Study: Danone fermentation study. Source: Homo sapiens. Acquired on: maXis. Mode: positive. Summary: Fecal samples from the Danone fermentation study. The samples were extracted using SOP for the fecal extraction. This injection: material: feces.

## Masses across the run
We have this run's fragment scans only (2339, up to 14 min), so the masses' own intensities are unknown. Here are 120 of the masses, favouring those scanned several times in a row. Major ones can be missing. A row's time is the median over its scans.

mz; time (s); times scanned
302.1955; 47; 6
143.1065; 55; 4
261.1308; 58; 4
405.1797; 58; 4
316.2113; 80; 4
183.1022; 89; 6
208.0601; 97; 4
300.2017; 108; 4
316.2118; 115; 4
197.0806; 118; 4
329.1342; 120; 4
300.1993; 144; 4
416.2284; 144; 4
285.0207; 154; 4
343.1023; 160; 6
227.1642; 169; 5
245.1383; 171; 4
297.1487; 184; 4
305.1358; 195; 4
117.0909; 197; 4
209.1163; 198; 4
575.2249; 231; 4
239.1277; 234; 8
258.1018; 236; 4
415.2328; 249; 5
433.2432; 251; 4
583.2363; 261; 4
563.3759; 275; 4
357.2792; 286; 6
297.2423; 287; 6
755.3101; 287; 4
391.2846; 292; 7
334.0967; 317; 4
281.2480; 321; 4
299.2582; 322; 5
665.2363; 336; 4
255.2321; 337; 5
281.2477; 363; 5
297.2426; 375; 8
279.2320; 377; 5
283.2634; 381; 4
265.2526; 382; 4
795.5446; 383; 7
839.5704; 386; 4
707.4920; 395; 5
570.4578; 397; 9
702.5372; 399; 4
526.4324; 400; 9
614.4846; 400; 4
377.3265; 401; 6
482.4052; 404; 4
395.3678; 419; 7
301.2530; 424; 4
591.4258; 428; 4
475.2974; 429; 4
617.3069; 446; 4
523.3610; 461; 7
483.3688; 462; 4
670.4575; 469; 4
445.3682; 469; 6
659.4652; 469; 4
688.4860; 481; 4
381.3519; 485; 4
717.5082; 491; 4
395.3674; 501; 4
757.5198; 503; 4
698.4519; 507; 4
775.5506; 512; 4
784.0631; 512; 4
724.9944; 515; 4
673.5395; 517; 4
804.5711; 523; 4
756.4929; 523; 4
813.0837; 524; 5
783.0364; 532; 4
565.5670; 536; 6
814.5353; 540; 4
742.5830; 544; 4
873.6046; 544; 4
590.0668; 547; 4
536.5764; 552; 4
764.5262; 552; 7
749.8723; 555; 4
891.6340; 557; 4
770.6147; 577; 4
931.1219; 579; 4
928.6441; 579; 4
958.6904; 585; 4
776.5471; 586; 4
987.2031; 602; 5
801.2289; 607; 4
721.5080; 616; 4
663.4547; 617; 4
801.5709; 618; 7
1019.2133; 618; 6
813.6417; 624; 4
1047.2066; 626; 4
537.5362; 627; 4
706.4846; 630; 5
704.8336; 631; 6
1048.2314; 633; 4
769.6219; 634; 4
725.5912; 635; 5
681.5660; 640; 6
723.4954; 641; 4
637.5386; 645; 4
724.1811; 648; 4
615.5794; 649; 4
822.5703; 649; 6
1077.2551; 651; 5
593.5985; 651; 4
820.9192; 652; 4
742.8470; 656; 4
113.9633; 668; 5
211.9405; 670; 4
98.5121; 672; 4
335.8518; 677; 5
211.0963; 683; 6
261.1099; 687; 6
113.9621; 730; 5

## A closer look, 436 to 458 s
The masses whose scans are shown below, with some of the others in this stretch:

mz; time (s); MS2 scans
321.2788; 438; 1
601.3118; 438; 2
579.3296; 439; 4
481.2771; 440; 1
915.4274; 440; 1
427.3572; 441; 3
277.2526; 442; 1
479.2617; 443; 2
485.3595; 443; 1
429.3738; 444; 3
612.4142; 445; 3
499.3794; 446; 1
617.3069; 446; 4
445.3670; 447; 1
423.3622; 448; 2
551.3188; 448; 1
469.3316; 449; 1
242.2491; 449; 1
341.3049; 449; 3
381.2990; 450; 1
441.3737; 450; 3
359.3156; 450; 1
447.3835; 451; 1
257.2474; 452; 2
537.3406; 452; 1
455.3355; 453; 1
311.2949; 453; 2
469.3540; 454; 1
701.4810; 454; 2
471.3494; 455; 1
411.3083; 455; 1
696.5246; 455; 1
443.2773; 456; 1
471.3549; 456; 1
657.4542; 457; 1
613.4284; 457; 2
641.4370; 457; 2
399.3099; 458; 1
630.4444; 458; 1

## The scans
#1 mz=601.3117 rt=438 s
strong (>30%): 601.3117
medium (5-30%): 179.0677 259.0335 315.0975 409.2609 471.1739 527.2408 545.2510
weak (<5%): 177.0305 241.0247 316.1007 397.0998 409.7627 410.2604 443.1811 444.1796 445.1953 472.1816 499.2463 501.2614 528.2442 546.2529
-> Likely formula C28H51O10P ([M+Na]+, ion C28H51NaO10P+). Estimated probability 0.83.
Assigned peaks:
  179.0677 = C8H12NaO3+
  259.0335 = C8H13NaO6P+
  443.1811 = C19H33NaO8P+ (loss of C9H18O2)
  445.1953 = C19H35NaO8P+ (loss of C9H16O2)
  471.1739 = C20H33NaO9P+ (loss of C8H18O)
  499.2463 = C25H40O8P+
  501.2614 = C25H42O8P+
  601.3117 = C28H51NaO10P+ (precursor)

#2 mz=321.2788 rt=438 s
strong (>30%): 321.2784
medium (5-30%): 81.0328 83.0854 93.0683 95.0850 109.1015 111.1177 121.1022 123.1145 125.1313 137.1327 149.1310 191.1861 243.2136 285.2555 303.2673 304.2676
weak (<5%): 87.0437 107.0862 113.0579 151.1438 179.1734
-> Ion formula C21H37O2+; adduct and structure open.

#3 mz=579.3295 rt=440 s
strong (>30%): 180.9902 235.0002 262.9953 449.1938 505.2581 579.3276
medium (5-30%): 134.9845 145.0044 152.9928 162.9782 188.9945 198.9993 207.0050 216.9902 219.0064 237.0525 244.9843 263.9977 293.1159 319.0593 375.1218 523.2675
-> Comes out with scan 1, and the two masses fit one molecule, C28H51O10P, as [M+Na]+ there and [M+H]+ here. So this ion is probably C28H52O10P+.
Assigned peaks:
  134.9845 = C3H4O4P+
  145.0044 = C5H6O3P+
  162.9782 = C4H4O5P+
  180.9902 = C4H6O6P+
  188.9945 = C6H6O5P+
  198.9993 = C4H8O7P+
  207.0050 = C6H8O6P+
  216.9902 = C7H6O6P+
  235.0002 = C7H8O7P+
  237.0525 = C8H14O6P+
  244.9843 = C8H6O7P+
  262.9953 = C8H8O8P+
  293.1159 = C19H17O3+
  449.1938 = C20H34O9P+ (loss of C8H18O)
  523.2675 = C24H44O10P+ (loss of C4H8)
  579.3276 = C28H52O10P+ (precursor)

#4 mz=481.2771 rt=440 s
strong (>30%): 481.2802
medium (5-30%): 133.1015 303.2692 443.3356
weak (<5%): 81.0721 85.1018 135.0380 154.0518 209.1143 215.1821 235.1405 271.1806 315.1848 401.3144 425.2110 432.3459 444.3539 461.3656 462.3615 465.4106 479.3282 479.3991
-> Low-mass fragments fit 133.1015 C10H13+, 85.1018 C6H13+.

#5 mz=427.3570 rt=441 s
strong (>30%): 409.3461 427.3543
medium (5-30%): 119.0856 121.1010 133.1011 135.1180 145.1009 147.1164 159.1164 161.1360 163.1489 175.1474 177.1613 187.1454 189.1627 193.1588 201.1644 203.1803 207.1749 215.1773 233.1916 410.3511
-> Likely formula C29H46O2 ([M+H]+, ion C29H47O2+). Estimated probability 0.79.
Assigned peaks:
  119.0856 = C9H11+
  121.1010 = C9H13+
  133.1011 = C10H13+
  145.1009 = C11H13+
  147.1164 = C11H15+
  159.1164 = C12H15+
  175.1474 = C13H19+
  189.1627 = C14H21+
  193.1588 = C13H21O+
  409.3461 = C29H45O+ (loss of H2O)
  427.3543 = C29H47O2+ (precursor)

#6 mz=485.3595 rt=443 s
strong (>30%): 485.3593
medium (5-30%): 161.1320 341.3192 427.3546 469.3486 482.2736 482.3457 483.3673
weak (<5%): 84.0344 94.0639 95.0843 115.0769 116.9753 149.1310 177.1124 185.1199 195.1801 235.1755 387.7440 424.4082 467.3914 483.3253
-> Ion formula probably C29H50NaO4+. This ion alone may not settle the call.

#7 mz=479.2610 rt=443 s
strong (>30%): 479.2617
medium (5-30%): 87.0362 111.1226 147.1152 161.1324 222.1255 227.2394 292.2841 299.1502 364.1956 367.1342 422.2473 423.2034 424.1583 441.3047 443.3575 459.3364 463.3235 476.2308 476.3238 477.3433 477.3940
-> Ion formula probably C24H40NaO8+. This scan alone may not settle the call.

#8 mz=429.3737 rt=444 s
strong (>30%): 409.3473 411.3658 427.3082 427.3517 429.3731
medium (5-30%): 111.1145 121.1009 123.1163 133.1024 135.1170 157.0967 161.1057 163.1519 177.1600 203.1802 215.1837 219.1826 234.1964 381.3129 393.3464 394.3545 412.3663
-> Ion formula probably C29H49O2+.

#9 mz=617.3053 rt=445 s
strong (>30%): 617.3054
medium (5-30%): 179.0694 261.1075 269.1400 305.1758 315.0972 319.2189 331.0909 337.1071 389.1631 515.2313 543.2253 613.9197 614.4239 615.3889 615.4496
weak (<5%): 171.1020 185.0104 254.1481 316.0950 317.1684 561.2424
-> Precursor loses C4H8 to 561.2424. Low-mass fragments fit 171.1020 C9H15O3+.

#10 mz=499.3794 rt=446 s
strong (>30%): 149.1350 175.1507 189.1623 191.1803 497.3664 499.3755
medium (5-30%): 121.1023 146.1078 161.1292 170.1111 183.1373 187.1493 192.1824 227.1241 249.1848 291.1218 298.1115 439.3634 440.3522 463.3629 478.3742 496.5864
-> Ion formula probably C32H51O4+.

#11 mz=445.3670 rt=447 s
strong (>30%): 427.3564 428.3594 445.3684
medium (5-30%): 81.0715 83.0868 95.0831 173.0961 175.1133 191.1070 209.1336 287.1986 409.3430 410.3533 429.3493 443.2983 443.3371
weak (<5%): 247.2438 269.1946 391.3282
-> Likely formula C29H48O3 ([M+H]+, ion C29H49O3+). Estimated probability 0.80.
Chance of each structure for C29H48O3 [M+H]+:
  CCC(CCC(C)C1CCC2C1(C)CCC1C23C=CC2(CC(O)CCC12C)OO3)C(C)C, p=0.14
  CC(C)C(C)C(C)CC(C)C1CCC2C1(C)CCC1C23C=CC2(CC(O)CCC12C)OO3, p=0.04
  not listed, p=0.82
Assigned peaks:
  173.0961 = C12H13O+
  191.1070 = C12H15O2+
  287.1986 = C19H27O2+ (loss of C10H22O)
  427.3564 = C29H47O2+ (loss of H2O)
  445.3684 = C29H49O3+ (precursor)

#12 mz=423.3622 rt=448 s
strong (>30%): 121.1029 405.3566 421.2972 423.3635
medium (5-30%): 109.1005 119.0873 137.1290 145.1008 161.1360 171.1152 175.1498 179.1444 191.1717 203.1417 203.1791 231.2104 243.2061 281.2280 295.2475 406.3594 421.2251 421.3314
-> Ion formula probably C30H47O+.

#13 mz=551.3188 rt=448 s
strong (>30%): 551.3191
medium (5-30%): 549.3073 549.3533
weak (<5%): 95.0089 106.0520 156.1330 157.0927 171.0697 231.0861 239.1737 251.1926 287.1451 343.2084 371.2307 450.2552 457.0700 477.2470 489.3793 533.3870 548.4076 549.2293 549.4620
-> Ion formula probably C28H48NaO9+.

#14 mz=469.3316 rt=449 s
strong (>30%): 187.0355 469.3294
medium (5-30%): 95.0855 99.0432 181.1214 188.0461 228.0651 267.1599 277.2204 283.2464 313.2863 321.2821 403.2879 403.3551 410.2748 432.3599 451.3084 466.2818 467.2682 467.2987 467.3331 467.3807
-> Ion formula probably C30H45O4+.

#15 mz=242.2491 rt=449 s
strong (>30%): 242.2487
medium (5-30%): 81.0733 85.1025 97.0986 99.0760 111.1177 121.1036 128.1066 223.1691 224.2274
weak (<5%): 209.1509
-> Ion formula probably C15H32NO+. This scan alone may not settle the call.

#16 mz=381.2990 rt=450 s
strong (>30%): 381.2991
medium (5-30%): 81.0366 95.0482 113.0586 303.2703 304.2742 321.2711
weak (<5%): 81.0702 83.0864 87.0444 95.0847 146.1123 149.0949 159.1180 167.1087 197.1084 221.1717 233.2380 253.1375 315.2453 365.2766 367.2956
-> Ion formula probably C23H41O4+. This scan alone may not settle the call.

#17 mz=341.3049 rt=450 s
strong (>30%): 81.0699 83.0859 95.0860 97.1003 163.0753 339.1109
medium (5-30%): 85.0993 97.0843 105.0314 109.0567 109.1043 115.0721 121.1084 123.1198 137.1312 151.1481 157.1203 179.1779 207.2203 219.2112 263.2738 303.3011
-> Ion formula C21H41O3+; adduct and structure open. This scan alone may not settle the call.

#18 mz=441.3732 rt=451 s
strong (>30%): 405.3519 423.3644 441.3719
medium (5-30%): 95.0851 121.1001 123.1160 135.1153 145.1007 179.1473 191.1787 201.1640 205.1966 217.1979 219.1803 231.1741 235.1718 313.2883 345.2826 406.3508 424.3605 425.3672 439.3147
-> Ion formula C30H49O2+; adduct and structure open.

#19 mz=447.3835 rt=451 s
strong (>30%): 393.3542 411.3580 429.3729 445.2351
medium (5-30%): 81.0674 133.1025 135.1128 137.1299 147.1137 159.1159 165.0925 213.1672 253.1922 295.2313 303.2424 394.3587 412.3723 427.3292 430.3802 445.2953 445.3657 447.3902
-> Ion formula C29H51O3+; adduct and structure open.

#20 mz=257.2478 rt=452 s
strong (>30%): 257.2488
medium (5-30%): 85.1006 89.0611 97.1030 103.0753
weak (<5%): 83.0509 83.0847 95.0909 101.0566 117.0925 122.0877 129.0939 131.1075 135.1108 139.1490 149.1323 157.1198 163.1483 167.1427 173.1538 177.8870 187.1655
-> Low-mass fragments fit 173.1538 C10H21O2+, 103.0753 C5H11O2+, 85.1006 C6H13+, 83.0847 C6H11+.

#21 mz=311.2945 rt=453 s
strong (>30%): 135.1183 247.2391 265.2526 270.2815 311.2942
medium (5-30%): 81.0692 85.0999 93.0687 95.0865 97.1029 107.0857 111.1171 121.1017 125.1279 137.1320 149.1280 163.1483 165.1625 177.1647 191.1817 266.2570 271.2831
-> Ion formula C20H39O2+; adduct and structure open. This scan alone may not settle the call.

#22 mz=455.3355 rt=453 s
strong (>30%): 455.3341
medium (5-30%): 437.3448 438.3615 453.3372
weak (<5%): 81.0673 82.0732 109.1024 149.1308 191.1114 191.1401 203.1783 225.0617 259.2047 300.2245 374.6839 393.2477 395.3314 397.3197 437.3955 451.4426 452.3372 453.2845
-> No annotation.

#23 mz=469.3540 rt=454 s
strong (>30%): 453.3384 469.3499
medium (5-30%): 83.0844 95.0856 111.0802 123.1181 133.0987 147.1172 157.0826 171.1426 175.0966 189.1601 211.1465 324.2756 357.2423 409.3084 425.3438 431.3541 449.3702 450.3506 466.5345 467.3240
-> Low-mass fragments fit 147.1172 C11H15+, 111.0802 C7H11O+, 95.0856 C7H11+.

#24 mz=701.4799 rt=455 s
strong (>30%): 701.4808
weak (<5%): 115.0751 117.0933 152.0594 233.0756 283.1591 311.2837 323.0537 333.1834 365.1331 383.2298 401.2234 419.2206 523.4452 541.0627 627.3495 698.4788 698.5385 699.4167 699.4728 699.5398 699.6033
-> Ion formula probably C36H70NaO11+. This scan alone may not settle the call.

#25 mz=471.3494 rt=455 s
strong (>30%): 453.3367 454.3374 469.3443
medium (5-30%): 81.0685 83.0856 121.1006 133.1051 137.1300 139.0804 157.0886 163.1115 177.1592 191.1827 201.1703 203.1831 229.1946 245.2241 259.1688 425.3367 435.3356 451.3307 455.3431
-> Ion formula probably C30H47O4+. This scan alone may not settle the call.

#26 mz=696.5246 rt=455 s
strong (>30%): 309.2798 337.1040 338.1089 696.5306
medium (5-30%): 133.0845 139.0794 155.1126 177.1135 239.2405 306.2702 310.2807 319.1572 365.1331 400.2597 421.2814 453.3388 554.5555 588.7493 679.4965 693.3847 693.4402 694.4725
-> Ion formula probably C36H74NO11+. This scan alone may not settle the call.

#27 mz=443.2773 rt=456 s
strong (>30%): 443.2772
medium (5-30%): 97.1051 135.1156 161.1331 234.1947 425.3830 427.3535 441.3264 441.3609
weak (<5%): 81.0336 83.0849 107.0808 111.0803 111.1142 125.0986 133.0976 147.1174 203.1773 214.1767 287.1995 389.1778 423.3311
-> Low-mass fragments fit 111.0803 C7H11O+, 107.0808 C3H11N2O2+, 83.0849 C6H11+, 81.0336 C5H5O+.

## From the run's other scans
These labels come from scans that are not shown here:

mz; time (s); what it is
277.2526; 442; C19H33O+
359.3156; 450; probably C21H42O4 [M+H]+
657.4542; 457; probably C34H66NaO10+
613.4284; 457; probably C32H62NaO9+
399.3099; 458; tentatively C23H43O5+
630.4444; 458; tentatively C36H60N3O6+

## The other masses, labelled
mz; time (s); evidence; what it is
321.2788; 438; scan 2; probably C21H37O2+
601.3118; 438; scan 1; probably C28H51O10P [M+Na]+
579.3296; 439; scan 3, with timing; probably [M+H]+ of the molecule that gives 601.3118 (C28H51O10P)
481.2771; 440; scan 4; unknown
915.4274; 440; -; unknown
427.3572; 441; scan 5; probably C29H46O2 [M+H]+
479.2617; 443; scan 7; tentatively C24H40NaO8+
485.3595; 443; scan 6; tentatively C29H50NaO4+
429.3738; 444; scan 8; tentatively C29H49O2+
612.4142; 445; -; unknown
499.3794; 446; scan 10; tentatively C32H51O4+
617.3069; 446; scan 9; unknown
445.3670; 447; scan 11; probably C29H48O3 [M+H]+
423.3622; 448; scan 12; tentatively C30H47O+
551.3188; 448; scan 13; tentatively C28H48NaO9+
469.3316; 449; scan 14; tentatively C30H45O4+
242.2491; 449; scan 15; tentatively C15H32NO+
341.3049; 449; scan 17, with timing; probably [M+H-H2O]+ of the molecule that gives 359.3156 (C21H42O4)
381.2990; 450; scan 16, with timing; tentatively C23H41O4+, though it may just be [M+Na]+ of the molecule that gives 359.3156 (C21H42O4)
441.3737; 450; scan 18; probably C30H49O2+
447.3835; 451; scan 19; probably C29H51O3+
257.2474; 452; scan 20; unknown
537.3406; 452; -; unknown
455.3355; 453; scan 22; unknown
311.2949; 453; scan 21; probably C20H39O2+
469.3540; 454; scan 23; unknown
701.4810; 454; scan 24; tentatively C36H70NaO11+
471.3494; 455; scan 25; tentatively C30H47O4+
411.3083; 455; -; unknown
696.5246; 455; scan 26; tentatively C36H74NO11+
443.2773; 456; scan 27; unknown
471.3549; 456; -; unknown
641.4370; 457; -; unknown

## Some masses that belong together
- At 438 s, 2 masses probably come from one molecule, C28H51O10P: 601.3118 [M+Na]+ and 579.3296 [M+H]+.
- At 450 s, 2 masses probably come from one molecule, C21H42O4: 359.3156 [M+H]+ and 341.3049 [M+H-H2O]+.